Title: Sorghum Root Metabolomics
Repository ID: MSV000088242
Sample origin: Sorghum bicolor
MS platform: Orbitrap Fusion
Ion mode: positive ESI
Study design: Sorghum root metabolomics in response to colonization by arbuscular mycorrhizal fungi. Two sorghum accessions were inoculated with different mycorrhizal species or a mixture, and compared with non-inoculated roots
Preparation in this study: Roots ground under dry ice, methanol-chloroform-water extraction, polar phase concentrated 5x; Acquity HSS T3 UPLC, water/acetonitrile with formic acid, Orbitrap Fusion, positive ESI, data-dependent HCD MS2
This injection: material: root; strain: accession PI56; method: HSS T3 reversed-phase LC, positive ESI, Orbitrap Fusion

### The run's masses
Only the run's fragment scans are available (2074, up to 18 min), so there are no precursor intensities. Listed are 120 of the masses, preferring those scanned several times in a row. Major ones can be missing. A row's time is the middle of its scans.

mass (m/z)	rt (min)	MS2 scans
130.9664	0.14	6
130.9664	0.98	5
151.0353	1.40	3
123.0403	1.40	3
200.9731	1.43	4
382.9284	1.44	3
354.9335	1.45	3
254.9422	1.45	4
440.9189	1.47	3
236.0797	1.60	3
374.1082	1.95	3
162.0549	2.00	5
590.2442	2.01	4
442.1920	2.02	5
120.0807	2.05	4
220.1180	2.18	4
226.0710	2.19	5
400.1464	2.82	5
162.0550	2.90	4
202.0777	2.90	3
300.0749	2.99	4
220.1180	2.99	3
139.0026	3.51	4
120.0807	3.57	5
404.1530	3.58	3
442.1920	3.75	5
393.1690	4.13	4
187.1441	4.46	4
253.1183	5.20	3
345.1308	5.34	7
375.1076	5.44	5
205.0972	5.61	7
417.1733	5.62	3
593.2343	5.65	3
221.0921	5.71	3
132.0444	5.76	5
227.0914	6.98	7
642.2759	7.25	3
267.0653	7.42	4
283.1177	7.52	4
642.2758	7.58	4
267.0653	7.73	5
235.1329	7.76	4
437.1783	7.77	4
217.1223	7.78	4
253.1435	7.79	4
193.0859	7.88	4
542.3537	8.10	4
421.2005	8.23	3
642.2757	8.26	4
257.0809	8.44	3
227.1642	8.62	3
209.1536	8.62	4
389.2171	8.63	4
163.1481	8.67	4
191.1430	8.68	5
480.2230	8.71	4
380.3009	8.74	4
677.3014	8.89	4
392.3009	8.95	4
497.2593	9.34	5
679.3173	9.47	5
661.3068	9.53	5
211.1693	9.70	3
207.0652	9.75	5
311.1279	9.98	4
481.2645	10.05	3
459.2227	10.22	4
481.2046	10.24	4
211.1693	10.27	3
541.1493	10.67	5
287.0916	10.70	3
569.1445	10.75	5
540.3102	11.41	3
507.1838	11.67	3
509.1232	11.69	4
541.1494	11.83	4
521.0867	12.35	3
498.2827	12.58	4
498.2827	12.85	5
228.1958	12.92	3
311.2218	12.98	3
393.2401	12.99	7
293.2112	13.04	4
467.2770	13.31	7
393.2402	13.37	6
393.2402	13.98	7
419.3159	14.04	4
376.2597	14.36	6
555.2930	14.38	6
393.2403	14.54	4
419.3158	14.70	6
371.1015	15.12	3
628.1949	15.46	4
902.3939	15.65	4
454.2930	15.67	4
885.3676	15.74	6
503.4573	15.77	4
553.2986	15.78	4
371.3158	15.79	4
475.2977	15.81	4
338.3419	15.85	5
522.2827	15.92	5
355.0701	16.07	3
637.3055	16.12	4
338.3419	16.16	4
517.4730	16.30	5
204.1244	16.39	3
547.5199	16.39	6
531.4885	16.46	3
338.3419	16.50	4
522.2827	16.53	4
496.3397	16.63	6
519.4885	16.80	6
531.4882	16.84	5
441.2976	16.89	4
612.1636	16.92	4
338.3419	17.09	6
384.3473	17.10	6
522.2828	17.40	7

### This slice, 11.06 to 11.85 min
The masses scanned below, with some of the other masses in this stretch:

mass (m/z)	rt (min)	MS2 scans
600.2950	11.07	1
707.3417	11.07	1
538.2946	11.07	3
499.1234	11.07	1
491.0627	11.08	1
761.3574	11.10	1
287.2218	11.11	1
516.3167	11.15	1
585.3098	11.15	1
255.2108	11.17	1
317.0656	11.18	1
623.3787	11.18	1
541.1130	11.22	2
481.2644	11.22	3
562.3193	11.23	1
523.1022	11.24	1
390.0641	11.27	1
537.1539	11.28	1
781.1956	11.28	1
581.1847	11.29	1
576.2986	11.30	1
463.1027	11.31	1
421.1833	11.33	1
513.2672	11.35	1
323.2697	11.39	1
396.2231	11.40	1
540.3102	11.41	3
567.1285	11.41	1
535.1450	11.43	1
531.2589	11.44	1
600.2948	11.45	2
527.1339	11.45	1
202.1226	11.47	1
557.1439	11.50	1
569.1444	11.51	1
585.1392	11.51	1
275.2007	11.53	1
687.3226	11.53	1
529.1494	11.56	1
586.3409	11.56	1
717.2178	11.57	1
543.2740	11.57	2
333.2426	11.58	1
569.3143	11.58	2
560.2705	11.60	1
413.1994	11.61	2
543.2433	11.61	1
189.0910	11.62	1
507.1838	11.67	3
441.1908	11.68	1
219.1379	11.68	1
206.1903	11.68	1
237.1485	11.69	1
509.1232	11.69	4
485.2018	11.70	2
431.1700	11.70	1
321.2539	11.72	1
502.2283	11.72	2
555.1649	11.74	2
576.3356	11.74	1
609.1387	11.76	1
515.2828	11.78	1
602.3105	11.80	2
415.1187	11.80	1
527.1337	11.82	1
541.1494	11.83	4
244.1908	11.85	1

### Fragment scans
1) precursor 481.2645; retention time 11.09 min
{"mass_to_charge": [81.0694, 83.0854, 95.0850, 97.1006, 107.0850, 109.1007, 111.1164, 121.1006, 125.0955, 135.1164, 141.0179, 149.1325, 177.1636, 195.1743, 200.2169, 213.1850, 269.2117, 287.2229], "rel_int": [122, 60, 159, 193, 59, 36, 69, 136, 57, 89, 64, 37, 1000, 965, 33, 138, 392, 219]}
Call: Ion C22H41O11+, likely [M+H]+ of C22H40O11; structure open. Class: Fatty Acyls.
Peak assignments: 213.1850 = C13H25O2+; 195.1743 = C13H23O+; 177.1636 = C13H21+; 141.0179 = C6H5O4+; 135.1164 = C10H15+; 125.0955 = C8H13O+; 121.1006 = C9H13+; 111.1164 = C8H15+; 107.0850 = C8H11+; 97.1006 = C7H13+; 95.0850 = C7H11+; 83.0854 = C6H11+; 81.0694 = C6H9+

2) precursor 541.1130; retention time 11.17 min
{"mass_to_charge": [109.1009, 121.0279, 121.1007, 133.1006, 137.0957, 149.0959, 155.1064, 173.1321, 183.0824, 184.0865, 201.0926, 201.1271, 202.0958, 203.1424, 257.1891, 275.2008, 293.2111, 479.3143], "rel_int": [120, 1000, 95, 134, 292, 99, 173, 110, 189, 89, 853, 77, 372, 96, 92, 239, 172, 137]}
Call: Ion C30H21O10+, likely [M+H]+ of C30H20O10; structure open.

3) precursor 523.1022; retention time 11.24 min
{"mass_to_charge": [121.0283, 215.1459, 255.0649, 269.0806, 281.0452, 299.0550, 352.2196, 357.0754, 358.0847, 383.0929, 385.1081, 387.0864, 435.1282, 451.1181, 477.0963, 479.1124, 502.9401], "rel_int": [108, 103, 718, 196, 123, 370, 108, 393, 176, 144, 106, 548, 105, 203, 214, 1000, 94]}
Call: Ion formula probably C30H19O9+.
Peak assignments: 479.1124 = C29H19O7+; 477.0963 = C29H17O7+; 357.0754 = C22H13O5+; 299.0550 = C16H11O6+; 255.0649 = C15H11O4+; 121.0283 = C7H5O2+

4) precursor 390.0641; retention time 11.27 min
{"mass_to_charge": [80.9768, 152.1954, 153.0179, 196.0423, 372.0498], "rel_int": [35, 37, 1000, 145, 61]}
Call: Tentative formulas, best first: C18H16NO7S+, score 0.34. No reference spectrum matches.

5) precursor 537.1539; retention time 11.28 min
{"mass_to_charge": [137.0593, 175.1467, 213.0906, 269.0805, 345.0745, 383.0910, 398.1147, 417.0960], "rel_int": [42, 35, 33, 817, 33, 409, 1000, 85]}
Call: Possibly a dimer of the ion at 269.0805. Tentative formulas, best first: C32H25O8+, score 0.58; C18H30N2NaO15+, score 0.19. The first would be C32H24O8 as [M+H]+. Assuming C32H25O8+: fragments: 417.0960 C24H17O7+, 383.0910 C24H15O5+, 269.0805 C16H13O4+, 137.0593 C8H9O2+. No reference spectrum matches.

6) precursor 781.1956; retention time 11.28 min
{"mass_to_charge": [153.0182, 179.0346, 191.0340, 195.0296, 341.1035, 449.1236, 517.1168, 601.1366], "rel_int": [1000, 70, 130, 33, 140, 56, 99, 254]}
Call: Ion formula probably C38H37O18+.
Peak assignments: 601.1366 = C25H29O17+; 517.1168 = C21H25O15+; 191.0340 = C10H7O4+; 153.0182 = C7H5O4+

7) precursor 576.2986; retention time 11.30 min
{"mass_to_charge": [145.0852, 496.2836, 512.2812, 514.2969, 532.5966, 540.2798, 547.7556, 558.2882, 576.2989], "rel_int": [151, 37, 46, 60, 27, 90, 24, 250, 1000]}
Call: Mass differences fit CH2O2 + H2O to 512.2812. Low-mass fragments fit 145.0852 C7H13O3+. Formula: undetermined. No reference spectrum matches.

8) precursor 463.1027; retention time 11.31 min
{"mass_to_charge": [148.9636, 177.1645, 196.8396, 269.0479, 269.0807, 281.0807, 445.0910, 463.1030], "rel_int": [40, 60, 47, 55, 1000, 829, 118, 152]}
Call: Ion formula probably C25H19O9+.
Peak assignments: 463.1030 = C25H19O9+ precursor; 445.0910 = C25H17O8+; 281.0807 = C17H13O4+; 269.0807 = C16H13O4+

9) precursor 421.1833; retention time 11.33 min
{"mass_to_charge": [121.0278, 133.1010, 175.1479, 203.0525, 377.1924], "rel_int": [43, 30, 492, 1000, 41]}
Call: Ion C20H30NaO8+, likely [M+Na]+ of C20H30O8; structure open.
Peak assignments: 377.1924 = C19H30NaO6+; 203.0525 = C6H12NaO6+; 175.1479 = C13H19+; 121.0278 = C7H5O2+

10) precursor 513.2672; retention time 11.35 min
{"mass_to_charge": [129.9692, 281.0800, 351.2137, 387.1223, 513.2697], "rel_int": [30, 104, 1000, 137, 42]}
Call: Ion formula probably C24H42NaO10+.
Peak assignments: 513.2697 = C24H42NaO10+ precursor; 351.2137 = C18H32NaO5+

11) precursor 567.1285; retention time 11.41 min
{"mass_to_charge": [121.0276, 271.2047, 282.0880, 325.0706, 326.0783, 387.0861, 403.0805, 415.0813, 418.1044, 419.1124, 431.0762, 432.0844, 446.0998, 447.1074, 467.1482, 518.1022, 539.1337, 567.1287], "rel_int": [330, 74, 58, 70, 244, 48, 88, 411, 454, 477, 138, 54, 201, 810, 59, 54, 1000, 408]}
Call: Ion C32H23O10+, likely [M+H]+ of C32H22O10; structure open.

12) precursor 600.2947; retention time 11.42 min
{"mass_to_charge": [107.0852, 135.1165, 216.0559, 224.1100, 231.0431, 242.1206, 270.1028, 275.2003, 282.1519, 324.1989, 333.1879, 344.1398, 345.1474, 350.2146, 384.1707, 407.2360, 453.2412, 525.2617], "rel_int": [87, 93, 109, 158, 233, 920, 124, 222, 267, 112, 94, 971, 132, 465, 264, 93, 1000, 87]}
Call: Low-mass fragments fit 135.1165 C10H15+, 107.0852 C8H11+. Tentative formulas, best first: C28H46N3O9S+, score 0.31. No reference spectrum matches.

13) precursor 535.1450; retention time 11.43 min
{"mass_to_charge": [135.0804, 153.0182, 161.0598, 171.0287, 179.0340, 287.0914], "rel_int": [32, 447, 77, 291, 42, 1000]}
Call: Ion formula C25H27O13+; adduct and structure open.
Peak assignments: 287.0914 = C16H15O5+; 179.0340 = C9H7O4+; 171.0287 = C7H7O5+; 161.0598 = C10H9O2+; 153.0182 = C7H5O4+

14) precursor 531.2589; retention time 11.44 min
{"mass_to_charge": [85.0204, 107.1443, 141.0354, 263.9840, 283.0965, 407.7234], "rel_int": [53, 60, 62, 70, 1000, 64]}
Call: Ion C29H39O9+, likely [M+H]+ of C29H38O9; structure open.
Peak assignments: 283.0965 = C17H15O4+

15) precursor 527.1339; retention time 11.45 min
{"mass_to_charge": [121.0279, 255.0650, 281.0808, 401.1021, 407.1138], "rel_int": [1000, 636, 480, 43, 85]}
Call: Ion formula probably C30H23O9+.
Peak assignments: 281.0808 = C17H13O4+; 255.0650 = C15H11O4+; 121.0279 = C7H5O2+

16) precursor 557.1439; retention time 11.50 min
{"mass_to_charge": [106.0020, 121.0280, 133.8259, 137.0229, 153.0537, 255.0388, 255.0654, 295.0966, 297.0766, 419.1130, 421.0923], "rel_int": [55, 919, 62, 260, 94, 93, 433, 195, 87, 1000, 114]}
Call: Ion formula probably C31H25O10+.

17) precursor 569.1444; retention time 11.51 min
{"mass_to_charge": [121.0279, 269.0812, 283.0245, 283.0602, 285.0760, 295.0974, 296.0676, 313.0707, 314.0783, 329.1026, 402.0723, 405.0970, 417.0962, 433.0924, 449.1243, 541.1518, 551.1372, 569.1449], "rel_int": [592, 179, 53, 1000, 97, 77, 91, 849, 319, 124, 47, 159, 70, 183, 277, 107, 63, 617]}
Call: Ion formula probably C32H25O10+.

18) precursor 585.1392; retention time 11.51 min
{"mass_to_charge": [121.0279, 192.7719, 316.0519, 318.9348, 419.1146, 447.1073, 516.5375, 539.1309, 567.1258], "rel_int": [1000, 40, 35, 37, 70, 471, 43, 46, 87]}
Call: Ion formula probably C32H25O11+.
Peak assignments: 567.1258 = C32H23O10+; 539.1309 = C31H23O9+; 121.0279 = C7H5O2+

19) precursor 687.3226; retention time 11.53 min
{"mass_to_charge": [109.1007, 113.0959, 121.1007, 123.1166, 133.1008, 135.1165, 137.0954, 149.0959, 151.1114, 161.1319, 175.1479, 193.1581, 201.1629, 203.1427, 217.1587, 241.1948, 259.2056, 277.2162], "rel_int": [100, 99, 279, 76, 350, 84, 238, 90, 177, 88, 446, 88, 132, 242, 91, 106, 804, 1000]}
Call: Low-mass fragments fit 161.1319 C12H17+, 151.1114 C10H15O+, 149.0959 C10H13O+, 137.0954 C9H13O+, 135.1165 C10H15+, 133.1008 C10H13+, 123.1166 C9H15+, 121.1007 C9H13+, 113.0959 C7H13O+, 109.1007 C8H13+. Formula: undetermined. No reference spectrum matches.

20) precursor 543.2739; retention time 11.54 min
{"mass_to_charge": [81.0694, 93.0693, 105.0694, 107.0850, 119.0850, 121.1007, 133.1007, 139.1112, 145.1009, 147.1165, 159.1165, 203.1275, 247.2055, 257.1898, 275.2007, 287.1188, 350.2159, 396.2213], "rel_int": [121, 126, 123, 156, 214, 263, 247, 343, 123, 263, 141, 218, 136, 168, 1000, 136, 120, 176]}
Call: Low-mass fragments fit 159.1165 C12H15+, 147.1165 C11H15+, 145.1009 C11H13+, 139.1112 C9H15O+, 133.1007 C10H13+, 121.1007 C9H13+, 119.0850 C9H11+, 107.0850 C8H11+, 105.0694 C8H9+, 93.0693 C7H9+, 81.0694 C6H9+. Formula: undetermined. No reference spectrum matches.

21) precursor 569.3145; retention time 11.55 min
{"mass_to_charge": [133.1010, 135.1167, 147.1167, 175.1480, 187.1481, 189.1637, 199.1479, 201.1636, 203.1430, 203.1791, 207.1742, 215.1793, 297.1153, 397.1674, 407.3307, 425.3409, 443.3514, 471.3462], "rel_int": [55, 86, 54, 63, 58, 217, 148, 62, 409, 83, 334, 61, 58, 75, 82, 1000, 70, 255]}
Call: Ion C30H49O8S+, likely [M+H]+ of C30H48O8S; structure open.
Peak assignments: 471.3462 = C30H47O4+; 443.3514 = C29H47O3+; 425.3409 = C29H45O2+; 397.1674 = C20H29O6S+; 297.1153 = C15H21O4S+; 215.1793 = C16H23+; 207.1742 = C14H23O+; 203.1791 = C15H23+; 203.1430 = C14H19O+; 201.1636 = C15H21+; 199.1479 = C15H19+; 189.1637 = C14H21+; 187.1481 = C14H19+; 175.1480 = C13H19+; 147.1167 = C11H15+; 135.1167 = C10H15+; 133.1010 = C10H13+

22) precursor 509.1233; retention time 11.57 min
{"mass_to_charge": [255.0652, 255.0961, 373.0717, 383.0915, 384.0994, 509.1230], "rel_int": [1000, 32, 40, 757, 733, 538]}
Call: Ion formula probably C30H21O8+. This ion alone may not settle the call.

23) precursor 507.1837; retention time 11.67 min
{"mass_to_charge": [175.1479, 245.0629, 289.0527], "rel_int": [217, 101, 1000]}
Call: Ion formula probably C23H32NaO11+.
Peak assignments: 289.0527 = C9H14NaO9+; 245.0629 = C8H14NaO7+; 175.1479 = C13H19+

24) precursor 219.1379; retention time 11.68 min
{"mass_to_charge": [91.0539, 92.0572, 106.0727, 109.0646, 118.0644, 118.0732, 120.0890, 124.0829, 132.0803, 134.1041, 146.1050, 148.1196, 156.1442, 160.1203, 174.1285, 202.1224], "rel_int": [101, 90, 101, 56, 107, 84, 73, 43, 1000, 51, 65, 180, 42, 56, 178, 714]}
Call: Ion formula C14H19O2+; adduct and structure open. This scan alone may not settle the call. Some main peaks are unassigned, so the spectrum may be mixed.

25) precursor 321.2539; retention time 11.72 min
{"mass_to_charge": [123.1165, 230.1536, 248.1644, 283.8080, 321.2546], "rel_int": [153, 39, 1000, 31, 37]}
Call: Ion C19H33N2O2+, likely [M+H]+ of C19H32N2O2; structure open.
Peak assignments: 321.2546 = C19H33N2O2+ precursor; 248.1644 = C15H22NO2+; 123.1165 = C9H15+

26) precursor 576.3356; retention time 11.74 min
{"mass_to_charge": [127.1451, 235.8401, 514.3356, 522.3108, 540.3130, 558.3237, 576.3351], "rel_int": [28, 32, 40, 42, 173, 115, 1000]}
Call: Mass differences fit H2O to 558.3237, 2 H2O to 540.3130. Formula: undetermined. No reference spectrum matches.

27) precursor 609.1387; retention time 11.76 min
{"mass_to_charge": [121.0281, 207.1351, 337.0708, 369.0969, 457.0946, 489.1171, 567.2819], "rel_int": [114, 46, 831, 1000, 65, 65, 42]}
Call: Tentative formulas, best first: C20H30N2NaO18+, score 0.10. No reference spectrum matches.

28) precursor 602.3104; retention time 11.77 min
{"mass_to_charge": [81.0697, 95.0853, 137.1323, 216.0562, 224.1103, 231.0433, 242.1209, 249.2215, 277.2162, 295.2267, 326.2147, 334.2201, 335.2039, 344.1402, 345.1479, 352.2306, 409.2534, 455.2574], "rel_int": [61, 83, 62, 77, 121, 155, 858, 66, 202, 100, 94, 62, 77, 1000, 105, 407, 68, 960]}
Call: Ion formula probably C28H48N3O9S+. The call may need more than this one scan.
Peak assignments: 455.2574 = C26H37N3O2S+•; 326.2147 = C18H32NO2S+; 295.2267 = C18H31O3+; 277.2162 = C18H29O2+; 242.1209 = C12H20NO2S+; 224.1103 = C12H18NOS+; 137.1323 = C10H17+; 95.0853 = C7H11+; 81.0697 = C6H9+

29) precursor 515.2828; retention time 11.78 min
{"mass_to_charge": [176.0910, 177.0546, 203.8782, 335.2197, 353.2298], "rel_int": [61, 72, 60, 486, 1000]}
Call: Ion formula probably C24H44NaO10+.

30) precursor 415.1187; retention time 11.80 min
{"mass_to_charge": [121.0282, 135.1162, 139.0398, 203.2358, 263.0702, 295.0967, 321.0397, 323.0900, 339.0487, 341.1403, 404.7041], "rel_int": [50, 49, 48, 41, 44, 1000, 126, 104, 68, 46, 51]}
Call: Tentative formulas, best first: C22H20FO7+, score 0.57. The first would be C22H19FO7 as [M+H]+. Assuming C22H20FO7+: assigned product ions: 339.0487 C18H11O7+, 323.0900 C19H15O5+, 321.0397 C15H10FO7+, 295.0967 C15H16FO5+, 139.0398 C4H8FO4+, 135.1162 C10H15+. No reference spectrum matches.

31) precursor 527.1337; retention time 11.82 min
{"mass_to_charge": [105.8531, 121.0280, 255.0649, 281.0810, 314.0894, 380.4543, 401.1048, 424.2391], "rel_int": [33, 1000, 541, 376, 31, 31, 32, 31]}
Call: Ion formula probably C30H23O9+.
Peak assignments: 255.0649 = C15H11O4+; 121.0280 = C7H5O2+

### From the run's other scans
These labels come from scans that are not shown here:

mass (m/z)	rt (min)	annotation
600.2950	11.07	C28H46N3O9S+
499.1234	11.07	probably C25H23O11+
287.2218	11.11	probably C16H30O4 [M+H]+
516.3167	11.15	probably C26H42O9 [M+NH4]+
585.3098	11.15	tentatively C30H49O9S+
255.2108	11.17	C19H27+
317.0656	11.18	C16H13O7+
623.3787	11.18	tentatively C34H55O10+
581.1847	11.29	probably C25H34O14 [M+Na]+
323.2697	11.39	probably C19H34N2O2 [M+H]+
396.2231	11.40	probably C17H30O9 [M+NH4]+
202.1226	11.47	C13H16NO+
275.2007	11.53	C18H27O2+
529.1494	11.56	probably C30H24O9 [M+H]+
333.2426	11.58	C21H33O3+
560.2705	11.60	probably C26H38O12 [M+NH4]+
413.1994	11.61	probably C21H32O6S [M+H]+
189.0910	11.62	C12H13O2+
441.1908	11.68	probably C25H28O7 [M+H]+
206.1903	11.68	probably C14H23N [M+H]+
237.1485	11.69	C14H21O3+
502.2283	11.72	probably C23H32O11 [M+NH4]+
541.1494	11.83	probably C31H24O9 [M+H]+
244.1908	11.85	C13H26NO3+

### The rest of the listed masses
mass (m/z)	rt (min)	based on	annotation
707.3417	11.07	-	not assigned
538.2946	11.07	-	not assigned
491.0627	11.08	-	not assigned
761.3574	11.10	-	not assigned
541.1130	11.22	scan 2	probably C30H20O10 [M+H]+
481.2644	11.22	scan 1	probably C22H40O11 [M+H]+
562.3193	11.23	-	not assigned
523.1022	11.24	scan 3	tentatively C30H19O9+
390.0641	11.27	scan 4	not assigned
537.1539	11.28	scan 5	not assigned
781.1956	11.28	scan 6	tentatively C38H37O18+
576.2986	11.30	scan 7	not assigned
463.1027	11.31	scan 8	tentatively C25H19O9+
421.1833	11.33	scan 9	probably C20H30O8 [M+Na]+
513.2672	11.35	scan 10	tentatively C24H42NaO10+
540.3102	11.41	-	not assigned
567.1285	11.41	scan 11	probably C32H22O10 [M+H]+
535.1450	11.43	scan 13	C25H27O13+
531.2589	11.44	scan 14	probably C29H38O9 [M+H]+
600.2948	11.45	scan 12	not assigned
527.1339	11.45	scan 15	tentatively C30H23O9+
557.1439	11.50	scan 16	tentatively C31H25O10+
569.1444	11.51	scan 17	tentatively C32H25O10+
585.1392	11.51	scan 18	tentatively C32H25O11+
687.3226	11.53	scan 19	not assigned
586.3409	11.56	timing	probably [M+NH4]+ of the molecule that gives 569.3143 (C30H48O8S)
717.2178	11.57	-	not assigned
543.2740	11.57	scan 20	not assigned
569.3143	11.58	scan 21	probably C30H48O8S [M+H]+
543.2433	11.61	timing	probably [M+H]+ of the molecule that gives 560.2705 (C26H38O12)
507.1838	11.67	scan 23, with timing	probably [M+Na]+ of the molecule that gives 502.2283 (C23H32O11)
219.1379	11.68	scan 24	probably C14H19O2+ (the spectrum may be mixed)
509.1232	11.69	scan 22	tentatively C30H21O8+
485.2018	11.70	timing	probably [M+H]+ of the molecule that gives 502.2283 (C23H32O11)
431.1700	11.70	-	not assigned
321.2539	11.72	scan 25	probably C19H32N2O2 [M+H]+
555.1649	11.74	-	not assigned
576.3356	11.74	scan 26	not assigned
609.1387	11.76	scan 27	not assigned
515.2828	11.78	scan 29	tentatively C24H44NaO10+
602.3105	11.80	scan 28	tentatively C28H48N3O9S+
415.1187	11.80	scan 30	not assigned
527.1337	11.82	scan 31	tentatively C30H23O9+

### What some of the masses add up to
- At 11.58 min, 2 masses probably come from one molecule, C30H48O8S: 569.3143 [M+H]+ and 586.3409 [M+NH4]+.
- At 11.60 min, 2 masses probably come from one molecule, C26H38O12: 560.2705 [M+NH4]+ and 543.2433 [M+H]+.
- At 11.72 min, 3 masses probably come from one molecule, C23H32O11: 502.2283 [M+NH4]+, 485.2018 [M+H]+ and 507.1838 [M+Na]+.